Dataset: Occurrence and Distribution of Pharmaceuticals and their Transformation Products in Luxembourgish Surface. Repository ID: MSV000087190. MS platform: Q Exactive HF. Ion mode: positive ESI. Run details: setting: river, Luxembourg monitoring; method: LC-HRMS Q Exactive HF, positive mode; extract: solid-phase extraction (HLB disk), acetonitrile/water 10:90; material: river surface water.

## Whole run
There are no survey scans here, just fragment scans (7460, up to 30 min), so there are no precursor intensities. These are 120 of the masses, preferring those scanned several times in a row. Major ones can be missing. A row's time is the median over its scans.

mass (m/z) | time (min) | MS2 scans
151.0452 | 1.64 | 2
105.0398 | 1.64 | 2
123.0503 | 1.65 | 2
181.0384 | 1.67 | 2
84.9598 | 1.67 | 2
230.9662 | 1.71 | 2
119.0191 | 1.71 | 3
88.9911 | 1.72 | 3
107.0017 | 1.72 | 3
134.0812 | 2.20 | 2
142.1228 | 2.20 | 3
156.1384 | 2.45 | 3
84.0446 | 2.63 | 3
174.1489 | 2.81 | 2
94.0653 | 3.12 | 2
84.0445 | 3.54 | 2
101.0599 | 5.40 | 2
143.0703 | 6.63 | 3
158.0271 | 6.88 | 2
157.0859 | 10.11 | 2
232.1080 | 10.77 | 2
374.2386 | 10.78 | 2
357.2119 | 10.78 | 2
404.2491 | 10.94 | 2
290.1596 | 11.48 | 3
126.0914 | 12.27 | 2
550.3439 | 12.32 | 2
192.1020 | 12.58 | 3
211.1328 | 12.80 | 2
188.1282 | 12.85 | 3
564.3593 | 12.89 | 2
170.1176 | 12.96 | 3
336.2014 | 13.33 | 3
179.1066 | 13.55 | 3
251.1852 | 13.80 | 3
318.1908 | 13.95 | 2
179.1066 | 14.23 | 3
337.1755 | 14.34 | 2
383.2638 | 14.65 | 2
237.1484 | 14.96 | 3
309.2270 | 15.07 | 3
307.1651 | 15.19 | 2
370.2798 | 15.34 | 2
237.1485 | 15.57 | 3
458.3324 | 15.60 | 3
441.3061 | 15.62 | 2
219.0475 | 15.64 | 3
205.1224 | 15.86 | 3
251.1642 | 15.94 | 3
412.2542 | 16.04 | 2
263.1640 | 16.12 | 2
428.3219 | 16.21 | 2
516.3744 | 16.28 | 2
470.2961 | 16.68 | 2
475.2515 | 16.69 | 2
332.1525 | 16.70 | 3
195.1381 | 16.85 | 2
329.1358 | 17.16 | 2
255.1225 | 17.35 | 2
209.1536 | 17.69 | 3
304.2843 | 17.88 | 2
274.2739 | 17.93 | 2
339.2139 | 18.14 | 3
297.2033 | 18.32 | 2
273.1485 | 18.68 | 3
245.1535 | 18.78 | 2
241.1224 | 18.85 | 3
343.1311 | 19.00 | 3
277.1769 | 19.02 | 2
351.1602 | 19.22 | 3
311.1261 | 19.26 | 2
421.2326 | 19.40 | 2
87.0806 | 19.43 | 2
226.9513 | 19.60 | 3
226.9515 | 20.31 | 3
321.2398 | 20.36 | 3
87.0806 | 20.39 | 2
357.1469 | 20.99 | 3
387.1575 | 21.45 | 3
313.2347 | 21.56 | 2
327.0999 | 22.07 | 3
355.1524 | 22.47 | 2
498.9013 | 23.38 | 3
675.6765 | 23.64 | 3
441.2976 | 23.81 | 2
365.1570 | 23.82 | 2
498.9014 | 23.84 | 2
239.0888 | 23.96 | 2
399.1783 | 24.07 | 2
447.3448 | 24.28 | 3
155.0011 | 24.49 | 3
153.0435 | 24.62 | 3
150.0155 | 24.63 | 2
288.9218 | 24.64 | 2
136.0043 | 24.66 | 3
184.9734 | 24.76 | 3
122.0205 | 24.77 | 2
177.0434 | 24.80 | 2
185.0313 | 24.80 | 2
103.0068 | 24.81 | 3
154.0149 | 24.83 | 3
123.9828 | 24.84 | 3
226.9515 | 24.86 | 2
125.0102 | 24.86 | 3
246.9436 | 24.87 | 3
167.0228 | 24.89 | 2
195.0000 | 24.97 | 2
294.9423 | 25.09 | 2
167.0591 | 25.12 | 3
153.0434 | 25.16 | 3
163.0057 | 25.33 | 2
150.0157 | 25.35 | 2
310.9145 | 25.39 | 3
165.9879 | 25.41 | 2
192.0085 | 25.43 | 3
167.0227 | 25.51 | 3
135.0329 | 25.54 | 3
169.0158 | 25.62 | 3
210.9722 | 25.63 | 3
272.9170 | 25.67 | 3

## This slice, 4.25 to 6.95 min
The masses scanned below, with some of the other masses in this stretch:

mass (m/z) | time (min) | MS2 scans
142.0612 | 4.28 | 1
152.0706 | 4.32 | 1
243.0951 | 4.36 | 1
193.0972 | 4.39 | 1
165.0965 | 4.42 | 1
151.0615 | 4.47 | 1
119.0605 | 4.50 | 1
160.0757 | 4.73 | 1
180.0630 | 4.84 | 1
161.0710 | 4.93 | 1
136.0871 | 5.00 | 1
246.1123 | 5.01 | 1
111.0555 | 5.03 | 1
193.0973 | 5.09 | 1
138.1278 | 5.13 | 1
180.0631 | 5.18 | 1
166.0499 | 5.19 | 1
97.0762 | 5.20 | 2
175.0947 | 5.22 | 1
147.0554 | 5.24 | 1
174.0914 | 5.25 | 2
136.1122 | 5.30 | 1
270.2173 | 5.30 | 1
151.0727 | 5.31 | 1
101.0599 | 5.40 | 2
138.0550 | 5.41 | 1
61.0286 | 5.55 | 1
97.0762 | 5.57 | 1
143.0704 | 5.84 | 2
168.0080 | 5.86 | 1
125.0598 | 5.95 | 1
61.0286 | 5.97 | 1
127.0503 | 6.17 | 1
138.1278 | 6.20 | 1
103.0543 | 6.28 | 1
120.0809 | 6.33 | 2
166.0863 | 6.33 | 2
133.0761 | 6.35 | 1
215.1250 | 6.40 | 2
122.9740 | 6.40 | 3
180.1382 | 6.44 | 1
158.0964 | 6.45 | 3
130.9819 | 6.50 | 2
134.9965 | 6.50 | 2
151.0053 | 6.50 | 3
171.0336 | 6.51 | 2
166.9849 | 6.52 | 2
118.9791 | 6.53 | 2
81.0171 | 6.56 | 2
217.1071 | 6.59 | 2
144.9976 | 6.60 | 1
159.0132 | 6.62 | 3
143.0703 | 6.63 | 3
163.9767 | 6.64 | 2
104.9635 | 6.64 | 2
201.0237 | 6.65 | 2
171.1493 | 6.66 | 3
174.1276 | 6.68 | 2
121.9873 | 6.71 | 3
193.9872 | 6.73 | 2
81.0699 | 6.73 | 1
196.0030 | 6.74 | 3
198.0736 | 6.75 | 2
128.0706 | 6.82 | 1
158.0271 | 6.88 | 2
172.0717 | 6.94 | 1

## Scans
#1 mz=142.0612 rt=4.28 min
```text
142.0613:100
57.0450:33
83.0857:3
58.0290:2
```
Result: Fragments: 58.0290 C2H4NO+, 57.0450 C2H5N2+. Likely formula C5H7N3O2 ([M+H]+, ion C5H8N3O2+).

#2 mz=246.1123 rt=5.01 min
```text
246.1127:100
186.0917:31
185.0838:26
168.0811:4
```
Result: Assigned ions: 186.0917 C12H12NO+, 168.0811 C12H10N+. The ion is C14H16NO3+.

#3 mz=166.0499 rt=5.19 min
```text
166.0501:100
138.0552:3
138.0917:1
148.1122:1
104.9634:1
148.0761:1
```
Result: Likely formula C8H7NO3 ([M+H]+, ion C8H8NO3+).
Chance of each structure for C8H7NO3 [M+H]+: 5-Pyridoxolactone, Cc1ncc2c(c1O)COC2=O (34%); 4-Pyridoxolactone, Cc1ncc2c(c1O)C(=O)OC2 (12%); 3-methyl-2H-1,3-benzoxazole-4,7-dione, CN1COC2=C1C(=O)C=CC2=O (12%); something else (42%)

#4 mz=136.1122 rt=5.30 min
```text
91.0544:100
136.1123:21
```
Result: The ion is C9H14N+. Likely class: Benzene and substituted derivatives.

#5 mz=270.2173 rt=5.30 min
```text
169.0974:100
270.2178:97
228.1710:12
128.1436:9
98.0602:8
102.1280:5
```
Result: Putatively pramiracetam (C14H27N3O2, [M+H]+): CC(C)N(CCNC(=O)CN1CCCC1=O)C(C)C. (Organic acids and derivatives > Carboxylic acids and derivatives)

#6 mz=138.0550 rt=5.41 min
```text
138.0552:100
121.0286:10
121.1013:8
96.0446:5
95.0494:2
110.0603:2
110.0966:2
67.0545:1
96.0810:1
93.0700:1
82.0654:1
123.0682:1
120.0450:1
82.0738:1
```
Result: Fragment formulas: 121.0286 C7H5O2+, 96.0446 C5H6NO+. The ion is C7H8NO2+.

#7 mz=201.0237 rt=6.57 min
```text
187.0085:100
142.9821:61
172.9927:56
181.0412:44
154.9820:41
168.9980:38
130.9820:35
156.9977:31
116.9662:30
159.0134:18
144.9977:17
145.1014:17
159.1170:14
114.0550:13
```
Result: Mass differences fit C2H4 to 172.9927, CH4O to 168.9980, C2H2O to 159.0134, C2H6O to 154.9820. Formula: undetermined. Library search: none.

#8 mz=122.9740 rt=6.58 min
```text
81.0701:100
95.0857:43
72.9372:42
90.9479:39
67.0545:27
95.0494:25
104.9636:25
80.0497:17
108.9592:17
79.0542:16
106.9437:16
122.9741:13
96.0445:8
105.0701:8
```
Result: Mass differences fit H2O to 104.9636, CH4O to 90.9479. Formula: undetermined. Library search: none.

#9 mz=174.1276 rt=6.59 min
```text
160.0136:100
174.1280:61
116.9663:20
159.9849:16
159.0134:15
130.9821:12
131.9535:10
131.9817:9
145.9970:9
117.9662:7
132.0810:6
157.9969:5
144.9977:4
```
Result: Best ion formula, uncertain: C12H16N+. This ion alone may not settle the call. Some main peaks are unassigned, so the spectrum may be mixed.

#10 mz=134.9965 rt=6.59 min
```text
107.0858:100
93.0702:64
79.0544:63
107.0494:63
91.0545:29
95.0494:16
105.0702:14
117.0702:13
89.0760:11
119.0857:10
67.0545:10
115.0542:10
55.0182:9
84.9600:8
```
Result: Fragments with one fitting formula: 55.0182 C3H3O+. Formula: undetermined. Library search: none.

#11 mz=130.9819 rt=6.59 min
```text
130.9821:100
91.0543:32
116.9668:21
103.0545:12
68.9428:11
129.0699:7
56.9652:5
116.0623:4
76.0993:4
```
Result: Formula: undetermined. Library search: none.

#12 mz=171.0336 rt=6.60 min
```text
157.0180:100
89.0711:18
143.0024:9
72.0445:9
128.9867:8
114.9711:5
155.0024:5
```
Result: Reads as calcium adduct ion (CaC7H10NNa+).

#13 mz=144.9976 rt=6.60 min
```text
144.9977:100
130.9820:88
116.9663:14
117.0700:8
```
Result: Likely inorganic or metal-containing ion.

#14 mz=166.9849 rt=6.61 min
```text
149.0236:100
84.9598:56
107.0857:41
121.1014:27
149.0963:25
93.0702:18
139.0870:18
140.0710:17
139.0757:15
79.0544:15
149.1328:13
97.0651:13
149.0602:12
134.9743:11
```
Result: Formula: undetermined. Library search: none.

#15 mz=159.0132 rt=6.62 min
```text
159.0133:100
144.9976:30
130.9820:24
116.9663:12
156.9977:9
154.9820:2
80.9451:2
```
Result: Likely inorganic or metal-containing ion. This scan alone may not settle the call.

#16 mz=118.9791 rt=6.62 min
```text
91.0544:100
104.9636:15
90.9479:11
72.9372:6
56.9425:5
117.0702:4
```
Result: Mass differences fit C2H4 to 90.9479. Formula: undetermined. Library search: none.

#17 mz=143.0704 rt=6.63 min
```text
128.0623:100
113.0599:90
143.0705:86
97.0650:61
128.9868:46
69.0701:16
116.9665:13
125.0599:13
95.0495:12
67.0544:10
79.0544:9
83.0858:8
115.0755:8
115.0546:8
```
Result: Mass differences fit H2O to 125.0599, CH2O to 113.0599, CH2O2 to 97.0650, C2H2O3 to 69.0701. Assigned product ions: 125.0599 C7H9O2+, 113.0599 C6H9O2+, 97.0650 C6H9O+, 69.0701 C5H9+. The ion is C7H11O3+.

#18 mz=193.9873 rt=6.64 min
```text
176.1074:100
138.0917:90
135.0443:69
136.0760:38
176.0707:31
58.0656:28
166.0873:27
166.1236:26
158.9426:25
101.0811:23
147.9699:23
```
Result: Formula: undetermined. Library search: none.

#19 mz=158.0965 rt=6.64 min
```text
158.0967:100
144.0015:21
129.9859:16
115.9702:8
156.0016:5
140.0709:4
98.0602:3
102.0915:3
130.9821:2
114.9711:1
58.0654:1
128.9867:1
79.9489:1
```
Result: Best ion formula, uncertain: C11H12N+. This spectrum alone may not be enough to confirm it.

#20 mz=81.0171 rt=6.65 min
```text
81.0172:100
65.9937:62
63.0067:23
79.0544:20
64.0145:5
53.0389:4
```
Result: Mass differences fit H2O to 63.0067. Formula: undetermined. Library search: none.

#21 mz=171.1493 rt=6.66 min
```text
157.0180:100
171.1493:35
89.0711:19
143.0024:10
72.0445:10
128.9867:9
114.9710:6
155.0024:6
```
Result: Assigned ions: 89.0711 C3H9N2O+, 72.0445 C3H6NO+. Best ion formula, uncertain: C9H19N2O+. Some main peaks are unassigned, so the spectrum may be mixed.

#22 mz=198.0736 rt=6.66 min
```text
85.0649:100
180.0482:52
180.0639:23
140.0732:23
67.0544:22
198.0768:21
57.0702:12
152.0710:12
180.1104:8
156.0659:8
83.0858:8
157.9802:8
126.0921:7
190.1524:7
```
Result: Mass differences fit H2O to 180.0639. Best ion formula, uncertain: C7H13NNaO4+. This ion alone may not settle the call.

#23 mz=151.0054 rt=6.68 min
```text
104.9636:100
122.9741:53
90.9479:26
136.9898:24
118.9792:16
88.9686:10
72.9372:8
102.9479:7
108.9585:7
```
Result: Likely inorganic or metal-containing ion.

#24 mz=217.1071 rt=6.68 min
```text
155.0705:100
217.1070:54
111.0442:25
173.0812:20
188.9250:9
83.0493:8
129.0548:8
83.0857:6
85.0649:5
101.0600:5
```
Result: Likely formula C10H16O5 ([M+H]+, ion C10H17O5+).
Chance of each structure: Lactone G (AA-DEG), O=C1CCCCC(=O)OCCOCCO1 as [M+H]+ (21%); bis(2-hydroxyethyl) hexanedioate, O=C(CCCCC(=O)OCCO)OCCO as [M+H-H2O]+ (6%); something else (73%)

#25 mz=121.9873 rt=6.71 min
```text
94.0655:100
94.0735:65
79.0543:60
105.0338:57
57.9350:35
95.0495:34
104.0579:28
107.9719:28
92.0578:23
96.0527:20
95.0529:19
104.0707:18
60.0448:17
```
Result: Formula: undetermined. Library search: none.

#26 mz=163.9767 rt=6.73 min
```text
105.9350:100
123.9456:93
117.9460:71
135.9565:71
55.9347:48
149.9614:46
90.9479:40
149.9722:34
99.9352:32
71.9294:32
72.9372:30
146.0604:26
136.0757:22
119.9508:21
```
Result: Likely inorganic or metal-containing ion.

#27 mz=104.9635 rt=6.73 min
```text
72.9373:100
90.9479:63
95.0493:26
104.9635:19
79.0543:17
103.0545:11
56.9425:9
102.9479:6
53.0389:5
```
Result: Reads as iron adduct ion (FeCH5O2+).

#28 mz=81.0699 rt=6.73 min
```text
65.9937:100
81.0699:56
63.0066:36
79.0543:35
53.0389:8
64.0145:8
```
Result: The ion is C6H9+. This scan alone may not settle the call.

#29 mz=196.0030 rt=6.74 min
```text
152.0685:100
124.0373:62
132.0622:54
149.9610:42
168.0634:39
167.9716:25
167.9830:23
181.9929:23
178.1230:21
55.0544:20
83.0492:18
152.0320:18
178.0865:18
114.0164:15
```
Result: Likely inorganic or metal-containing ion. This scan alone may not settle the call.

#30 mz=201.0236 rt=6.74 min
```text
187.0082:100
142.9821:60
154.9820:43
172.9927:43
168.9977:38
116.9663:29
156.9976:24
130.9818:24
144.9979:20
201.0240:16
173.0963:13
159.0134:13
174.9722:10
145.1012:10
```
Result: Mass differences fit C2H4 to 172.9927, CH4O to 168.9977, C2H2O to 159.0134, C2H6O to 154.9820. Formula: undetermined. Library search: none.

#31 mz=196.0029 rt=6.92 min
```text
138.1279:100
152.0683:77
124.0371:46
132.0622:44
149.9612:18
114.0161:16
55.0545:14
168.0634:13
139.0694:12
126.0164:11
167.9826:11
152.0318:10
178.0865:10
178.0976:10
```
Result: Likely inorganic or metal-containing ion. This scan alone may not settle the call.

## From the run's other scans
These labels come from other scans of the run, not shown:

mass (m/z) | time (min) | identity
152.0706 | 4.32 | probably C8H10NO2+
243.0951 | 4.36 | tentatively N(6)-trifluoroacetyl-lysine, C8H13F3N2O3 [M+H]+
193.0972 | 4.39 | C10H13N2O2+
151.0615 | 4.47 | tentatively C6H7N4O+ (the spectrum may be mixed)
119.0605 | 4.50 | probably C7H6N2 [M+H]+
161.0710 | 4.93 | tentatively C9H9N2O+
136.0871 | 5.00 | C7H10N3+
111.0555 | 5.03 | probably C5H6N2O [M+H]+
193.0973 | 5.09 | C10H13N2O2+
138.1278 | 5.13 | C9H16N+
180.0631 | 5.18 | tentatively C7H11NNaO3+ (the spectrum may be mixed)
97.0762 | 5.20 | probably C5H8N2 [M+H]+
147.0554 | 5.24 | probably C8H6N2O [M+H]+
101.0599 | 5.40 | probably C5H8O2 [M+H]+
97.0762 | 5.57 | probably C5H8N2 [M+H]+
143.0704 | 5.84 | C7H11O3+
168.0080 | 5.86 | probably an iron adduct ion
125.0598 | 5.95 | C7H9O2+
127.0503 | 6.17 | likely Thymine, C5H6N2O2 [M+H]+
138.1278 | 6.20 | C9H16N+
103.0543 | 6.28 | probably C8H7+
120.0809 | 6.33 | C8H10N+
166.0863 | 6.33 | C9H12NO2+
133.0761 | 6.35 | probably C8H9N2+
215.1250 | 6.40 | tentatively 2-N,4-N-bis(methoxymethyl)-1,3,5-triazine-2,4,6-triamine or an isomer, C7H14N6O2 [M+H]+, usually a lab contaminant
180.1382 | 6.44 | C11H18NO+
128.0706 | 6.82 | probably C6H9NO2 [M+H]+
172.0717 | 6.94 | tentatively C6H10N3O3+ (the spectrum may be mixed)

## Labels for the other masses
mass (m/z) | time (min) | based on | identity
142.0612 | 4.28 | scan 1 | probably C5H7N3O2 [M+H]+
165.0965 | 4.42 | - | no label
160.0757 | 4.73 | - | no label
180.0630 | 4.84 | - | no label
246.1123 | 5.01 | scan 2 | C14H16NO3+
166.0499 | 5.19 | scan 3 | probably C8H7NO3 [M+H]+
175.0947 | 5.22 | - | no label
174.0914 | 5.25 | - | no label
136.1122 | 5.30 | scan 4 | C9H14N+
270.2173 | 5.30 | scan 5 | putatively pramiracetam, C14H27N3O2 [M+H]+
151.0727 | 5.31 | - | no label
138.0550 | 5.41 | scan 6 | C7H8NO2+
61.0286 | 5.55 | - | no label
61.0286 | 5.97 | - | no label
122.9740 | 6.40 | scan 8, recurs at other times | no label (perhaps background, or a peak's tail)
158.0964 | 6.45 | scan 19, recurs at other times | tentatively C11H12N+ (perhaps background, or a peak's tail)
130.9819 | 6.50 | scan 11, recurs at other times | no label (perhaps background, or a peak's tail)
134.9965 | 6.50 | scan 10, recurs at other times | no label (perhaps background, or a peak's tail)
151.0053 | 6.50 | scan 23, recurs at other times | probably an inorganic or metal-containing ion (perhaps background, or a peak's tail)
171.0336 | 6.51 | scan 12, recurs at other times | probably a calcium adduct ion (perhaps background, or a peak's tail)
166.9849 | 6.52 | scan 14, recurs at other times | no label (perhaps background, or a peak's tail)
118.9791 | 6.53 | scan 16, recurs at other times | no label (perhaps background, or a peak's tail)
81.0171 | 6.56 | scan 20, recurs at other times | no label (perhaps background, or a peak's tail)
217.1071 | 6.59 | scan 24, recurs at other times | probably C10H16O5 [M+H]+ (perhaps background, or a peak's tail)
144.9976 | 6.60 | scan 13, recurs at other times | probably an inorganic or metal-containing ion (perhaps background, or a peak's tail)
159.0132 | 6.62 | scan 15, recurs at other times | probably an inorganic or metal-containing ion (perhaps background, or a peak's tail)
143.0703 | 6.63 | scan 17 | C7H11O3+
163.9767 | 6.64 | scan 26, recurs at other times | probably an inorganic or metal-containing ion (perhaps background, or a peak's tail)
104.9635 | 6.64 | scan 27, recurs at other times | probably an iron adduct ion (perhaps background, or a peak's tail)
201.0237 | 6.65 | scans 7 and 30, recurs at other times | no label (perhaps background, or a peak's tail)
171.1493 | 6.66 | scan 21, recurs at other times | tentatively C9H19N2O+ (the spectrum may be mixed) (perhaps background, or a peak's tail)
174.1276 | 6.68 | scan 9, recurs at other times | tentatively C12H16N+ (the spectrum may be mixed) (perhaps background, or a peak's tail)
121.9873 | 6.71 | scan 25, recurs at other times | no label (perhaps background, or a peak's tail)
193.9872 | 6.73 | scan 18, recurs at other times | no label (perhaps background, or a peak's tail)
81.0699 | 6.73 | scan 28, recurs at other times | probably C6H9+ (perhaps background, or a peak's tail)
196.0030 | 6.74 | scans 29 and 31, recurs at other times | probably an inorganic or metal-containing ion (perhaps background, or a peak's tail)
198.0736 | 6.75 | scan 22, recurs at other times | tentatively C7H13NNaO4+ (perhaps background, or a peak's tail)
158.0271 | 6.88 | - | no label